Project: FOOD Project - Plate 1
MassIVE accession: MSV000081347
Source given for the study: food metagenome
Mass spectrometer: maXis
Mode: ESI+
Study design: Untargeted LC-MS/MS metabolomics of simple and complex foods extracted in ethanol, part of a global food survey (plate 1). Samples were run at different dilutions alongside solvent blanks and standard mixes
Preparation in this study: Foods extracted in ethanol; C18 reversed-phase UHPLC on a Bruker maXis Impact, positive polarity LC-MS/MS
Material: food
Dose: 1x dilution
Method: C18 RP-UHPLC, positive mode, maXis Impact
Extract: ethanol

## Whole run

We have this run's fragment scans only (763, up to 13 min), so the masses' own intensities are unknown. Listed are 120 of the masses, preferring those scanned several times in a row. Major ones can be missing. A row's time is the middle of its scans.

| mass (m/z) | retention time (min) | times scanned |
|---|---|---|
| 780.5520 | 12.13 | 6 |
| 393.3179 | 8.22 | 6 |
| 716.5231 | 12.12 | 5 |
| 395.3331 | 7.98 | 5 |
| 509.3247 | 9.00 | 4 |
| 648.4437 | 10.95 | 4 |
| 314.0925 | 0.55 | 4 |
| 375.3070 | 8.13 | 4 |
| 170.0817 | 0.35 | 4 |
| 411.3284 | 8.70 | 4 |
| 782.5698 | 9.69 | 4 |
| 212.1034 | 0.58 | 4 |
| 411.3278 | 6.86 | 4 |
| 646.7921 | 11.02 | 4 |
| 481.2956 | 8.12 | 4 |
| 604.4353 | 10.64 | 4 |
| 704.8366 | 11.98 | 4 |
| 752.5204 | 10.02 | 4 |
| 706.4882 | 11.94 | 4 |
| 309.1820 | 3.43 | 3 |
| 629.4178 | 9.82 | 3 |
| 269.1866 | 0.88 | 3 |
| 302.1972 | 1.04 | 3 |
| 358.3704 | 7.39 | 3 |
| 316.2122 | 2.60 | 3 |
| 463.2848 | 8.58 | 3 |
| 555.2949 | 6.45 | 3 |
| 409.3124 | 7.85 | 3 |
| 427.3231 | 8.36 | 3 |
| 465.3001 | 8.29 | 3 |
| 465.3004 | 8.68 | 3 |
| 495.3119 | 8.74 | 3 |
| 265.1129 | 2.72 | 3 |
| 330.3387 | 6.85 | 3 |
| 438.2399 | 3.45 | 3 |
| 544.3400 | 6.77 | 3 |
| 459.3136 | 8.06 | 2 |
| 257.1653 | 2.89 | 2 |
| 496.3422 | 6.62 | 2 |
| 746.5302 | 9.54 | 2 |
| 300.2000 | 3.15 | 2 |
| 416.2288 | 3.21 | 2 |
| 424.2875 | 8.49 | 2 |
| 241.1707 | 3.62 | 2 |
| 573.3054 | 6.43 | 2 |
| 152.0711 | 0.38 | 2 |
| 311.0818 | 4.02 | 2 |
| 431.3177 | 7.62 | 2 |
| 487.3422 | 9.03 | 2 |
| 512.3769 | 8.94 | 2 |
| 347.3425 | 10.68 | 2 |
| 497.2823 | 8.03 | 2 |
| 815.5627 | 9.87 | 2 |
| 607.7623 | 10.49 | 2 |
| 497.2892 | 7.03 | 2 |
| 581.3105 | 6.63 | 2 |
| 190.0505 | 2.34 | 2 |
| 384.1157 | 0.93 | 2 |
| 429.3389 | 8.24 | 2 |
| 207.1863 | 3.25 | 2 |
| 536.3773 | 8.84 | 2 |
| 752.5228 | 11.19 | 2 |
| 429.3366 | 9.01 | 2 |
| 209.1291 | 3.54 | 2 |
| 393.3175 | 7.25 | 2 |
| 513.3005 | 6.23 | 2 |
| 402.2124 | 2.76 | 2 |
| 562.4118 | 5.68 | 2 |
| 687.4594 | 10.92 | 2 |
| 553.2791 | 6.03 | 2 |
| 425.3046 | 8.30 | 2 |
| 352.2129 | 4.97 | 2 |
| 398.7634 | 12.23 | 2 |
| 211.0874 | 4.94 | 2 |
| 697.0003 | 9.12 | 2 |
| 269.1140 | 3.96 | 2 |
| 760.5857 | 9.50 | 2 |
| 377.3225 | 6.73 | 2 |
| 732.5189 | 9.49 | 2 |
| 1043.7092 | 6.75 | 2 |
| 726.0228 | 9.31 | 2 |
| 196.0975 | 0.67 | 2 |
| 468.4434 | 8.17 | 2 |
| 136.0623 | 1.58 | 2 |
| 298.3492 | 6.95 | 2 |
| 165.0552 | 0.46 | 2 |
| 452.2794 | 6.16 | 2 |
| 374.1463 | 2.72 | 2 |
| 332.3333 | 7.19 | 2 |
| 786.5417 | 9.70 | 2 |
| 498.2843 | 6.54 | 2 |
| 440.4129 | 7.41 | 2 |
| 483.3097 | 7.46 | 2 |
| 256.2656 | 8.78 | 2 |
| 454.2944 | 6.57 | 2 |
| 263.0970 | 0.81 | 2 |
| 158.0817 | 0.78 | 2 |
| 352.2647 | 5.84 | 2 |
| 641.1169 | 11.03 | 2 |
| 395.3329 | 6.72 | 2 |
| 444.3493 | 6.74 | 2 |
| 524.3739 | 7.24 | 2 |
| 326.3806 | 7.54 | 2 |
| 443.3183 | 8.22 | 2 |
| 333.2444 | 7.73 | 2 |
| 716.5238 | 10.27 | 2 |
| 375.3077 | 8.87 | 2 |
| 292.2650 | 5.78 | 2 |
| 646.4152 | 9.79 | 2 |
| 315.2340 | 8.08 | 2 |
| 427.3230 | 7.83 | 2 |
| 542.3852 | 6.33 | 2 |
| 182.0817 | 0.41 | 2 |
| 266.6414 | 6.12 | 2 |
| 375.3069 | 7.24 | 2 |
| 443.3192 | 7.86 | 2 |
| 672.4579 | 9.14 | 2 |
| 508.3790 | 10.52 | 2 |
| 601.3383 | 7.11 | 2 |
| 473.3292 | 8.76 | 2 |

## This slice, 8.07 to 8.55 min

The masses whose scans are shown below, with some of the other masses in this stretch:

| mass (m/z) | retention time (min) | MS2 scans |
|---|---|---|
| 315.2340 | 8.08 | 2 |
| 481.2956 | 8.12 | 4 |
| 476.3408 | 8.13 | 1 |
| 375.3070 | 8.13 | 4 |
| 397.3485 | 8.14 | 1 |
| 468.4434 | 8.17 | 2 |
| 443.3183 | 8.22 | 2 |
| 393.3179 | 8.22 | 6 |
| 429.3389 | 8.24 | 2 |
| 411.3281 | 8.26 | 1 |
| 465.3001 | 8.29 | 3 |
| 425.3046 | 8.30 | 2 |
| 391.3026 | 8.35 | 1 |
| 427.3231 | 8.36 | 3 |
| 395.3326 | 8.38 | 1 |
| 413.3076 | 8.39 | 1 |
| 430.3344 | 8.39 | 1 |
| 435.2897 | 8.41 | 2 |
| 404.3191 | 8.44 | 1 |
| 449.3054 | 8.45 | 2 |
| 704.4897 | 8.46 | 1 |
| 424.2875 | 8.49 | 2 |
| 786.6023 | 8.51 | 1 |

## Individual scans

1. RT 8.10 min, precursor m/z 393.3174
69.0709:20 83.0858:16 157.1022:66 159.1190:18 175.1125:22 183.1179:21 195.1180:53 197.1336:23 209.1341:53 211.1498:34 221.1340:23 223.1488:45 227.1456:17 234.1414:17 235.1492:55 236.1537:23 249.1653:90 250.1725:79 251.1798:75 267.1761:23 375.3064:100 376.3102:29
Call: Tentative composition C28H41O+.
Peak formulas, by exact mass: 69.0709 C5H9+ | 83.0858 C6H11+ | 157.1022 C12H13+ | 175.1125 C12H15O+ | 183.1179 C14H15+ | 195.1180 C15H15+ loss of C13H26O | 197.1336 C15H17+ loss of C13H24O | 209.1341 C16H17+ loss of C12H24O | 211.1498 C16H19+ loss of C12H22O | 221.1340 C17H17+ loss of C11H24O | 223.1488 C17H19+ loss of C11H22O | 234.1414 C18H18+• | 235.1492 C18H19+ loss of C10H22O | 249.1653 C19H21+ loss of C9H20O | 250.1725 C19H22+• | 251.1798 C19H23+ loss of C9H18O | 267.1761 C19H23O+ loss of C9H18 | 375.3064 C28H39+ loss of H2O

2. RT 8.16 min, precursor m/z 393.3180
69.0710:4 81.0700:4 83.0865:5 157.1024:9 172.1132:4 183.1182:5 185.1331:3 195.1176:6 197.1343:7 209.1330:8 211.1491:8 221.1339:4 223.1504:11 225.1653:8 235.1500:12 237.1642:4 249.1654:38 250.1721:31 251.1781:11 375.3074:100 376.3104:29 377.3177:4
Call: Tentative composition C28H41O+.
Peak formulas, by exact mass: 69.0710 C5H9+ | 83.0865 C6H11+ | 157.1024 C12H13+ | 183.1182 C14H15+ | 195.1176 C15H15+ loss of C13H26O | 209.1330 C16H17+ loss of C12H24O | 211.1491 C16H19+ loss of C12H22O | 225.1653 C17H21+ loss of C11H20O | 235.1500 C18H19+ loss of C10H22O | 249.1654 C19H21+ loss of C9H20O | 250.1721 C19H22+• | 375.3074 C28H39+ loss of H2O

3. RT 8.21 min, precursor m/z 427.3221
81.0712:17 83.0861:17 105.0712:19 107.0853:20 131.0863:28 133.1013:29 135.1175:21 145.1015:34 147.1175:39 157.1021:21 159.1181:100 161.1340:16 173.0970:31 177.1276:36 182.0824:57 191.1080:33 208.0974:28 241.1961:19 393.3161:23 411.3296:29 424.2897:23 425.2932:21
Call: Composition C28H43O3+; not identified further.
Peak formulas, by exact mass: 83.0861 C6H11+ | 107.0853 C8H11+ | 131.0863 C10H11+ | 133.1013 C10H13+ | 135.1175 C10H15+ | 145.1015 C11H13+ | 147.1175 C11H15+ | 157.1021 C12H13+ | 159.1181 C12H15+ | 173.0970 C12H13O+ | 177.1276 C12H17O+ | 191.1080 C12H15O2+ | 241.1961 C18H25+ loss of C10H18O3

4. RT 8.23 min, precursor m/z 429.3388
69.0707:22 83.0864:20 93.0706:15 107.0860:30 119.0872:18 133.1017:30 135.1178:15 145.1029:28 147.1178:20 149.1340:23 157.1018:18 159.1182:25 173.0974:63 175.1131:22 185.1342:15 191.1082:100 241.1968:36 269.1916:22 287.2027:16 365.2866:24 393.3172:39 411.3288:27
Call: Ion C28H45O3+, likely [M+H]+ of C28H44O3; structure open.
Candidates for C28H44O3 [M+H]+, with the chance of each: Ergosterol peroxide, CC(C)C(C)C=CC(C)C1CCC2C1(C)CCC1C23C=CC2(CC(O)CCC12C)OO3: 24% | 3beta,5alpha-dihydroxyergosta-7,22-dien-6-one, CC(C)C(C)C=CC(C)C1CCC2C3=CC(=O)C4(O)CC(O)CCC4(C)C3CCC21C: 22% | Ananstrep C, CC(C)C(C)C=CC(C)C1CCC2C3=C(CCC21C)C1(C)CCC(O)CC12OC2C3O: 7% | something else: 47%
Peak formulas, by exact mass: 69.0707 C5H9+ | 83.0864 C6H11+ | 93.0706 C7H9+ | 107.0860 C8H11+ | 133.1017 C10H13+ | 135.1178 C10H15+ | 147.1178 C11H15+ | 157.1018 C12H13+ | 159.1182 C12H15+ | 173.0974 C12H13O+ | 175.1131 C12H15O+ | 191.1082 C12H15O2+ | 241.1968 C18H25+ loss of C10H20O3 | 269.1916 C19H25O+ loss of C9H20O2 | 287.2027 C19H27O2+ loss of C9H18O | 365.2866 C26H37O+ | 393.3172 C28H41O+ loss of 2 H2O | 411.3288 C28H43O2+ loss of H2O

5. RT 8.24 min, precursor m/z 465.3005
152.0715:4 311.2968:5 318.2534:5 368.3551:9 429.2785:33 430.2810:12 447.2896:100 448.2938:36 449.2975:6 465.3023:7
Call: Ion C28H42NaO4+, likely [M+Na]+ of C28H42O4; structure open. This ion alone may not settle the call.
Peak formulas, by exact mass: 311.2968 C20H39O2+ loss of C8H3NaO2 | 447.2896 C28H40NaO3+ loss of H2O | 465.3023 C28H42NaO4+ precursor

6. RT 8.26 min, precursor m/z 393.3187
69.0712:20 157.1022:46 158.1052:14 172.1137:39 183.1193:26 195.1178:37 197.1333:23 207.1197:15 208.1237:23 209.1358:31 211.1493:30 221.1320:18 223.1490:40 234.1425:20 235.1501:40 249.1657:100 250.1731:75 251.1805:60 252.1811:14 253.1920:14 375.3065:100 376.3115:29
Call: Tentative composition C28H41O+.
Peak formulas, by exact mass: 157.1022 C12H13+ | 195.1178 C15H15+ loss of C13H26O | 197.1333 C15H17+ loss of C13H24O | 211.1493 C16H19+ loss of C12H22O | 221.1320 C17H17+ loss of C11H24O | 223.1490 C17H19+ loss of C11H22O | 249.1657 C19H21+ loss of C9H20O | 250.1731 C19H22+• | 251.1805 C19H23+ loss of C9H18O | 375.3065 C28H39+ loss of H2O

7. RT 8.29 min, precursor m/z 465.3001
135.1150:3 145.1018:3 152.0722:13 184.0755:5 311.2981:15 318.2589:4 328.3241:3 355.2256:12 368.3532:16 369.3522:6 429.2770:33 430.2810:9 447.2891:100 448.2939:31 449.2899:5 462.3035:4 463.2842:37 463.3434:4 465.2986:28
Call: Tentative composition C28H42NaO4+. This ion alone may not settle the call.
Peak formulas, by exact mass: 355.2256 C21H32NaO3+ loss of C7H10O | 447.2891 C28H40NaO3+ loss of H2O | 465.2986 C28H42NaO4+ precursor

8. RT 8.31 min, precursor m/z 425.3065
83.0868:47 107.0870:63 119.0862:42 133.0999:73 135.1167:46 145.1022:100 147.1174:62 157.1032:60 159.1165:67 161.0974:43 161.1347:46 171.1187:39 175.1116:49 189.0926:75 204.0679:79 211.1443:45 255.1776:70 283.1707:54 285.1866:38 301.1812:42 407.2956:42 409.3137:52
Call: Composition C28H41O3+; not identified further.

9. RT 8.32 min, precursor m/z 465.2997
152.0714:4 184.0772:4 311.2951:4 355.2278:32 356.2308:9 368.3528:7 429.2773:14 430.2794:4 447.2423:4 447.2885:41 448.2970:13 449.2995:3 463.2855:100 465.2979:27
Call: Losses from the precursor: H2O to 447.2885, 2 H2O to 429.2773. Formula candidates: C22H45N2O6S+, score 0.10. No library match.

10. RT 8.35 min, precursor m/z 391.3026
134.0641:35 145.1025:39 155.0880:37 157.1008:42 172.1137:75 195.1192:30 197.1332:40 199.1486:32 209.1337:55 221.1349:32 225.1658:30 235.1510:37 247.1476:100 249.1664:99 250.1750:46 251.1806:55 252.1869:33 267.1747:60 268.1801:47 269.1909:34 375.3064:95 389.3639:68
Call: No formula scored well. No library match.

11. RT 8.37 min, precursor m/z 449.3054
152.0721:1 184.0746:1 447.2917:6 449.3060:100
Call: Composition C28H42NaO3+; not identified further. This ion alone may not settle the call.

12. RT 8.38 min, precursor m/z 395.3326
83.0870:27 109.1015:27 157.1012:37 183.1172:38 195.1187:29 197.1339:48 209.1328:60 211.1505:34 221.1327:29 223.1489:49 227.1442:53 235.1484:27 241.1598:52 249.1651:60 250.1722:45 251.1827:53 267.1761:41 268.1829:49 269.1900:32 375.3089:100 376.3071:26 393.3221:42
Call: Fragments with one fitting formula: 157.1012 C12H13+, 109.1015 C8H13+. No formula scored well. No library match.

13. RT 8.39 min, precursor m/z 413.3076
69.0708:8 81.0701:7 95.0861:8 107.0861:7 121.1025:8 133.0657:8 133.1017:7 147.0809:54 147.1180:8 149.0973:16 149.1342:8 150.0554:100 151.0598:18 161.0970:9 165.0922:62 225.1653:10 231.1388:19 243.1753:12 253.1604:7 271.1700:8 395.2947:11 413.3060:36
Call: Composition C27H41O3+; not identified further.
Candidates for C27H40O3 [M+H]+, with the chance of each: CC(C)C(C)C=CC(C)C1CCC2C34C=CC5(CC(O)CCC5C3=CCC12C)OO4: 14% | something else: 86%
Peak formulas, by exact mass: 69.0708 C5H9+ | 81.0701 C6H9+ | 95.0861 C7H11+ | 107.0861 C8H11+ | 121.1025 C9H13+ | 133.0657 C9H9O+ | 133.1017 C10H13+ | 147.0809 C10H11O+ | 147.1180 C11H15+ | 149.0973 C10H13O+ | 161.0970 C11H13O+ | 165.0922 C10H13O2+ | 225.1653 C17H21+ loss of C10H20O3 | 231.1388 C15H19O2+ loss of C12H22O | 243.1753 C17H23O+ loss of C10H18O2 | 253.1604 C18H21O+ loss of C9H20O2 | 271.1700 C18H23O2+ loss of C9H18O | 395.2947 C27H39O2+ loss of H2O | 413.3060 C27H41O3+ precursor

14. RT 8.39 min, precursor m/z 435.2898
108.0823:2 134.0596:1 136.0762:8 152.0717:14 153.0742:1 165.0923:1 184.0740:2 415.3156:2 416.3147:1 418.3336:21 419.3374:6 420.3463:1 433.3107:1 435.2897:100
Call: Tentative composition C27H40NaO3+. This ion alone may not settle the call.

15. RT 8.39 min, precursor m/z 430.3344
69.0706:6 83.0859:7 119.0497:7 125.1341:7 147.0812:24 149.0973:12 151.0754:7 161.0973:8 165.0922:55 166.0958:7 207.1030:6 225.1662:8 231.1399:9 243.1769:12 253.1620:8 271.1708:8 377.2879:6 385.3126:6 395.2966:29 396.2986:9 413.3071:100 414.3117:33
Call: Ion C27H44NO3+, likely [M+NH4]+ of C27H40O3; structure open.
Peak formulas, by exact mass: 69.0706 C5H9+ | 83.0859 C6H11+ | 119.0497 C8H7O+ | 147.0812 C10H11O+ | 149.0973 C10H13O+ | 151.0754 C9H11O2+ | 161.0973 C11H13O+ | 165.0922 C10H13O2+ | 207.1030 C12H15O3+ | 231.1399 C15H19O2+ loss of C12H25NO | 271.1708 C18H23O2+ loss of C9H21NO | 385.3126 C26H41O2+ loss of CH3NO | 395.2966 C27H39O2+ loss of H2O + NH3 | 413.3071 C27H41O3+ loss of NH3

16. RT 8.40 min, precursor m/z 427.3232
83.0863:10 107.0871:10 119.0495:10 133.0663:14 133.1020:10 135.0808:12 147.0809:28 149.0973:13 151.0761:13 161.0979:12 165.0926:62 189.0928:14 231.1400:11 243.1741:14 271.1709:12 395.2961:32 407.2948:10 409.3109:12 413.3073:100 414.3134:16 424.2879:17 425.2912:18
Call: Composition C28H43O3+; not identified further. This scan alone may not settle the call.
Peak formulas, by exact mass: 83.0863 C6H11+ | 119.0495 C8H7O+ | 133.1020 C10H13+ | 135.0808 C9H11O+ | 147.0809 C10H11O+ | 149.0973 C10H13O+ | 151.0761 C9H11O2+ | 243.1741 C17H23O+ loss of C11H20O2 | 271.1709 C18H23O2+ loss of C10H20O | 395.2961 C27H39O2+ loss of CH4O | 409.3109 C28H41O2+ loss of H2O | 413.3073 C27H41O3+ loss of CH2

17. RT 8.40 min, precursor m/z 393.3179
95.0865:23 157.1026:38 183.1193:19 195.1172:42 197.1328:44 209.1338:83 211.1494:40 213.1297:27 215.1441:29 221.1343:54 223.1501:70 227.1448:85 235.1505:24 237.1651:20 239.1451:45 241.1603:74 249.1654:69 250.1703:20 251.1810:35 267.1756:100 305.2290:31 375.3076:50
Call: Tentative composition C28H41O+.
Peak formulas, by exact mass: 95.0865 C7H11+ | 157.1026 C12H13+ | 195.1172 C15H15+ loss of C13H26O | 197.1328 C15H17+ loss of C13H24O | 209.1338 C16H17+ loss of C12H24O | 211.1494 C16H19+ loss of C12H22O | 215.1441 C15H19O+ loss of C13H22 | 221.1343 C17H17+ loss of C11H24O | 227.1448 C16H19O+ loss of C12H22 | 237.1651 C18H21+ loss of C10H20O | 241.1603 C17H21O+ loss of C11H20 | 249.1654 C19H21+ loss of C9H20O | 251.1810 C19H23+ loss of C9H18O | 267.1756 C19H23O+ loss of C9H18 | 375.3076 C28H39+ loss of H2O

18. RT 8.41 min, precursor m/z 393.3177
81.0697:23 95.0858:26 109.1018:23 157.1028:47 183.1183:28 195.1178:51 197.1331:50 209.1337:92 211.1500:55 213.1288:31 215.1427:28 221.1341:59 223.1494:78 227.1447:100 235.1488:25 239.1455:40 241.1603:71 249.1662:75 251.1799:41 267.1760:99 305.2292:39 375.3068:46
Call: Tentative composition C28H41O+.
Peak formulas, by exact mass: 81.0697 C6H9+ | 95.0858 C7H11+ | 109.1018 C8H13+ | 183.1183 C14H15+ | 195.1178 C15H15+ loss of C13H26O | 197.1331 C15H17+ loss of C13H24O | 209.1337 C16H17+ loss of C12H24O | 213.1288 C15H17O+ loss of C13H24 | 215.1427 C15H19O+ loss of C13H22 | 221.1341 C17H17+ loss of C11H24O | 223.1494 C17H19+ loss of C11H22O | 227.1447 C16H19O+ loss of C12H22 | 235.1488 C18H19+ loss of C10H22O | 241.1603 C17H21O+ loss of C11H20 | 251.1799 C19H23+ loss of C9H18O | 267.1760 C19H23O+ loss of C9H18 | 375.3068 C28H39+ loss of H2O

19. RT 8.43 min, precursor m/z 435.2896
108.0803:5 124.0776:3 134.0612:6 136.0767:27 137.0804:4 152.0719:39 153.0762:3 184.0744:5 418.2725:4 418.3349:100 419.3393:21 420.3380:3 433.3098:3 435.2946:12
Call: Comes out with scan 15, and the two masses fit one molecule, C27H40O3, as [M+NH4]+ there and [M+Na]+ here. So this ion is probably C27H40NaO3+.

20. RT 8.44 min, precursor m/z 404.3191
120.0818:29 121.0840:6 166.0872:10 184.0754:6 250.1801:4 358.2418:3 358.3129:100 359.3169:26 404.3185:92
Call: Ion C25H42NO3+, likely [M+H]+ of C25H41NO3; structure open.
Peak formulas, by exact mass: 120.0818 C8H10N+ | 166.0872 C9H12NO2+ | 184.0754 C12H10NO+ | 250.1801 C15H24NO2+ loss of C10H18O | 358.3129 C24H40NO+ loss of CH2O2 | 404.3185 C25H42NO3+ precursor

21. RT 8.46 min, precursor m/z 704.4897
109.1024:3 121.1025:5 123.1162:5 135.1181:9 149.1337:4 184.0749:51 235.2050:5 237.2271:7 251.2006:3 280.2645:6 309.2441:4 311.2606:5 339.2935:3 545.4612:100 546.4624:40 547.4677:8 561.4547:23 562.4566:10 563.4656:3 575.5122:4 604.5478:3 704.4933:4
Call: Tentatively the lipid PS O-31:2 (C37H70NO9P, [M+H]+).
Peak formulas, by exact mass: 121.1025 C9H13+ | 123.1162 C9H15+ | 135.1181 C10H15+ | 149.1337 C11H17+ | 280.2645 C18H34NO+ | 311.2606 C19H35O3+ | 561.4547 C35H61O5+ | 704.4933 C37H71NO9P+ precursor

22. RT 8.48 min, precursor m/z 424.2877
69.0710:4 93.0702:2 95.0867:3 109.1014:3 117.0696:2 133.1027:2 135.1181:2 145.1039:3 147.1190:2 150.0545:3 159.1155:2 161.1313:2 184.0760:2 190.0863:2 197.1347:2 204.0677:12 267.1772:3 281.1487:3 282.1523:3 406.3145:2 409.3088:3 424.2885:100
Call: Fragments with one fitting formula: 117.0696 C9H9+, 109.1014 C8H13+, 95.0867 C7H11+, 93.0702 C7H9+. No formula scored well. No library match.

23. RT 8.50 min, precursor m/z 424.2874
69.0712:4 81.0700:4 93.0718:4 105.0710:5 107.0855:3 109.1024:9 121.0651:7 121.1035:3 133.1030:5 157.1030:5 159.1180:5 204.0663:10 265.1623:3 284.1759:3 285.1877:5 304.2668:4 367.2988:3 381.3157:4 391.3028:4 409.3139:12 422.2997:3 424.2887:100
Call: Fragments with one fitting formula: 159.1180 C12H15+, 109.1024 C8H13+, 107.0855 C8H11+, 105.0710 C8H9+, 81.0700 C6H9+. No formula scored well. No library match.

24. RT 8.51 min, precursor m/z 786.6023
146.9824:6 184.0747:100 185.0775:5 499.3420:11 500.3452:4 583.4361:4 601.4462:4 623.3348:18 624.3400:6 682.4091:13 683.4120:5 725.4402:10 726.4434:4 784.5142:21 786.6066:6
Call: Composition C44H85NO8P+; not identified further.
Peak formulas, by exact mass: 184.0747 C5H15NO4P+ | 499.3420 C24H52O8P+ | 583.4361 C30H64O8P+ | 786.6066 C44H85NO8P+ precursor

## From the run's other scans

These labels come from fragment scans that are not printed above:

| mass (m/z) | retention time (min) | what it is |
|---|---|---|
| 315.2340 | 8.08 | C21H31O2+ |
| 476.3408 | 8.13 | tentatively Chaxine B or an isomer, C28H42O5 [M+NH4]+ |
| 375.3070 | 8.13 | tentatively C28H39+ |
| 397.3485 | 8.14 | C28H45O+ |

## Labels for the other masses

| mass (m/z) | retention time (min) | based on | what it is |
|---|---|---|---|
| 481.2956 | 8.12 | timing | probably [M+Na]+ of the molecule that gives 476.3408 (tentatively Chaxine B or an isomer) |
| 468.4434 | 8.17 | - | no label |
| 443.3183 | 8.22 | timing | probably [M+H]+ of the molecule that gives 465.3001 (C28H42O4) |
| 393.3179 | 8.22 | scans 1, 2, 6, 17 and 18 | tentatively C28H41O+ |
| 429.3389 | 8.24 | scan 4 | probably C28H44O3 [M+H]+ |
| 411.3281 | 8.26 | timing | probably [M+H-H2O]+ of the molecule that gives 429.3389 (C28H44O3) |
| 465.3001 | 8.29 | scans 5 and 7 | probably C28H42O4 [M+Na]+ |
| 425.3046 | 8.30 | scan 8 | probably C28H41O3+ |
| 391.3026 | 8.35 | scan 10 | no label |
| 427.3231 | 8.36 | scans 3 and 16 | C28H43O3+ |
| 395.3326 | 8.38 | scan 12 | no label |
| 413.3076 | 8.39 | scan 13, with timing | probably [M+H]+ of the molecule that gives 430.3344 (C27H40O3) |
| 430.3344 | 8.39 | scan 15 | probably C27H40O3 [M+NH4]+ |
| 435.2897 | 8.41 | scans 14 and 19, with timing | probably [M+Na]+ of the molecule that gives 430.3344 (C27H40O3) |
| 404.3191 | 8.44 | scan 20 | probably C25H41NO3 [M+H]+ |
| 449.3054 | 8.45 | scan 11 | probably C28H42NaO3+ |
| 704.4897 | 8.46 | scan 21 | tentatively PS O-31:2, C37H70NO9P [M+H]+ |
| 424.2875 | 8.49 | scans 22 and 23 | no label |
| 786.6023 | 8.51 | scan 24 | C44H85NO8P+ |

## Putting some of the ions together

- At 8.13 min, 2 masses probably come from one molecule, tentatively Chaxine B or an isomer (C28H42O5): 476.3408 [M+NH4]+ and 481.2956 [M+Na]+.
- At 8.24 min, 2 masses probably come from one molecule, C28H44O3: 429.3389 [M+H]+ and 411.3281 [M+H-H2O]+.
- At 8.29 min, 2 masses probably come from one molecule, C28H42O4: 465.3001 [M+Na]+ and 443.3183 [M+H]+.
- At 8.39 min, 3 masses probably come from one molecule, C27H40O3: 430.3344 [M+NH4]+, 413.3076 [M+H]+ and 435.2897 [M+Na]+.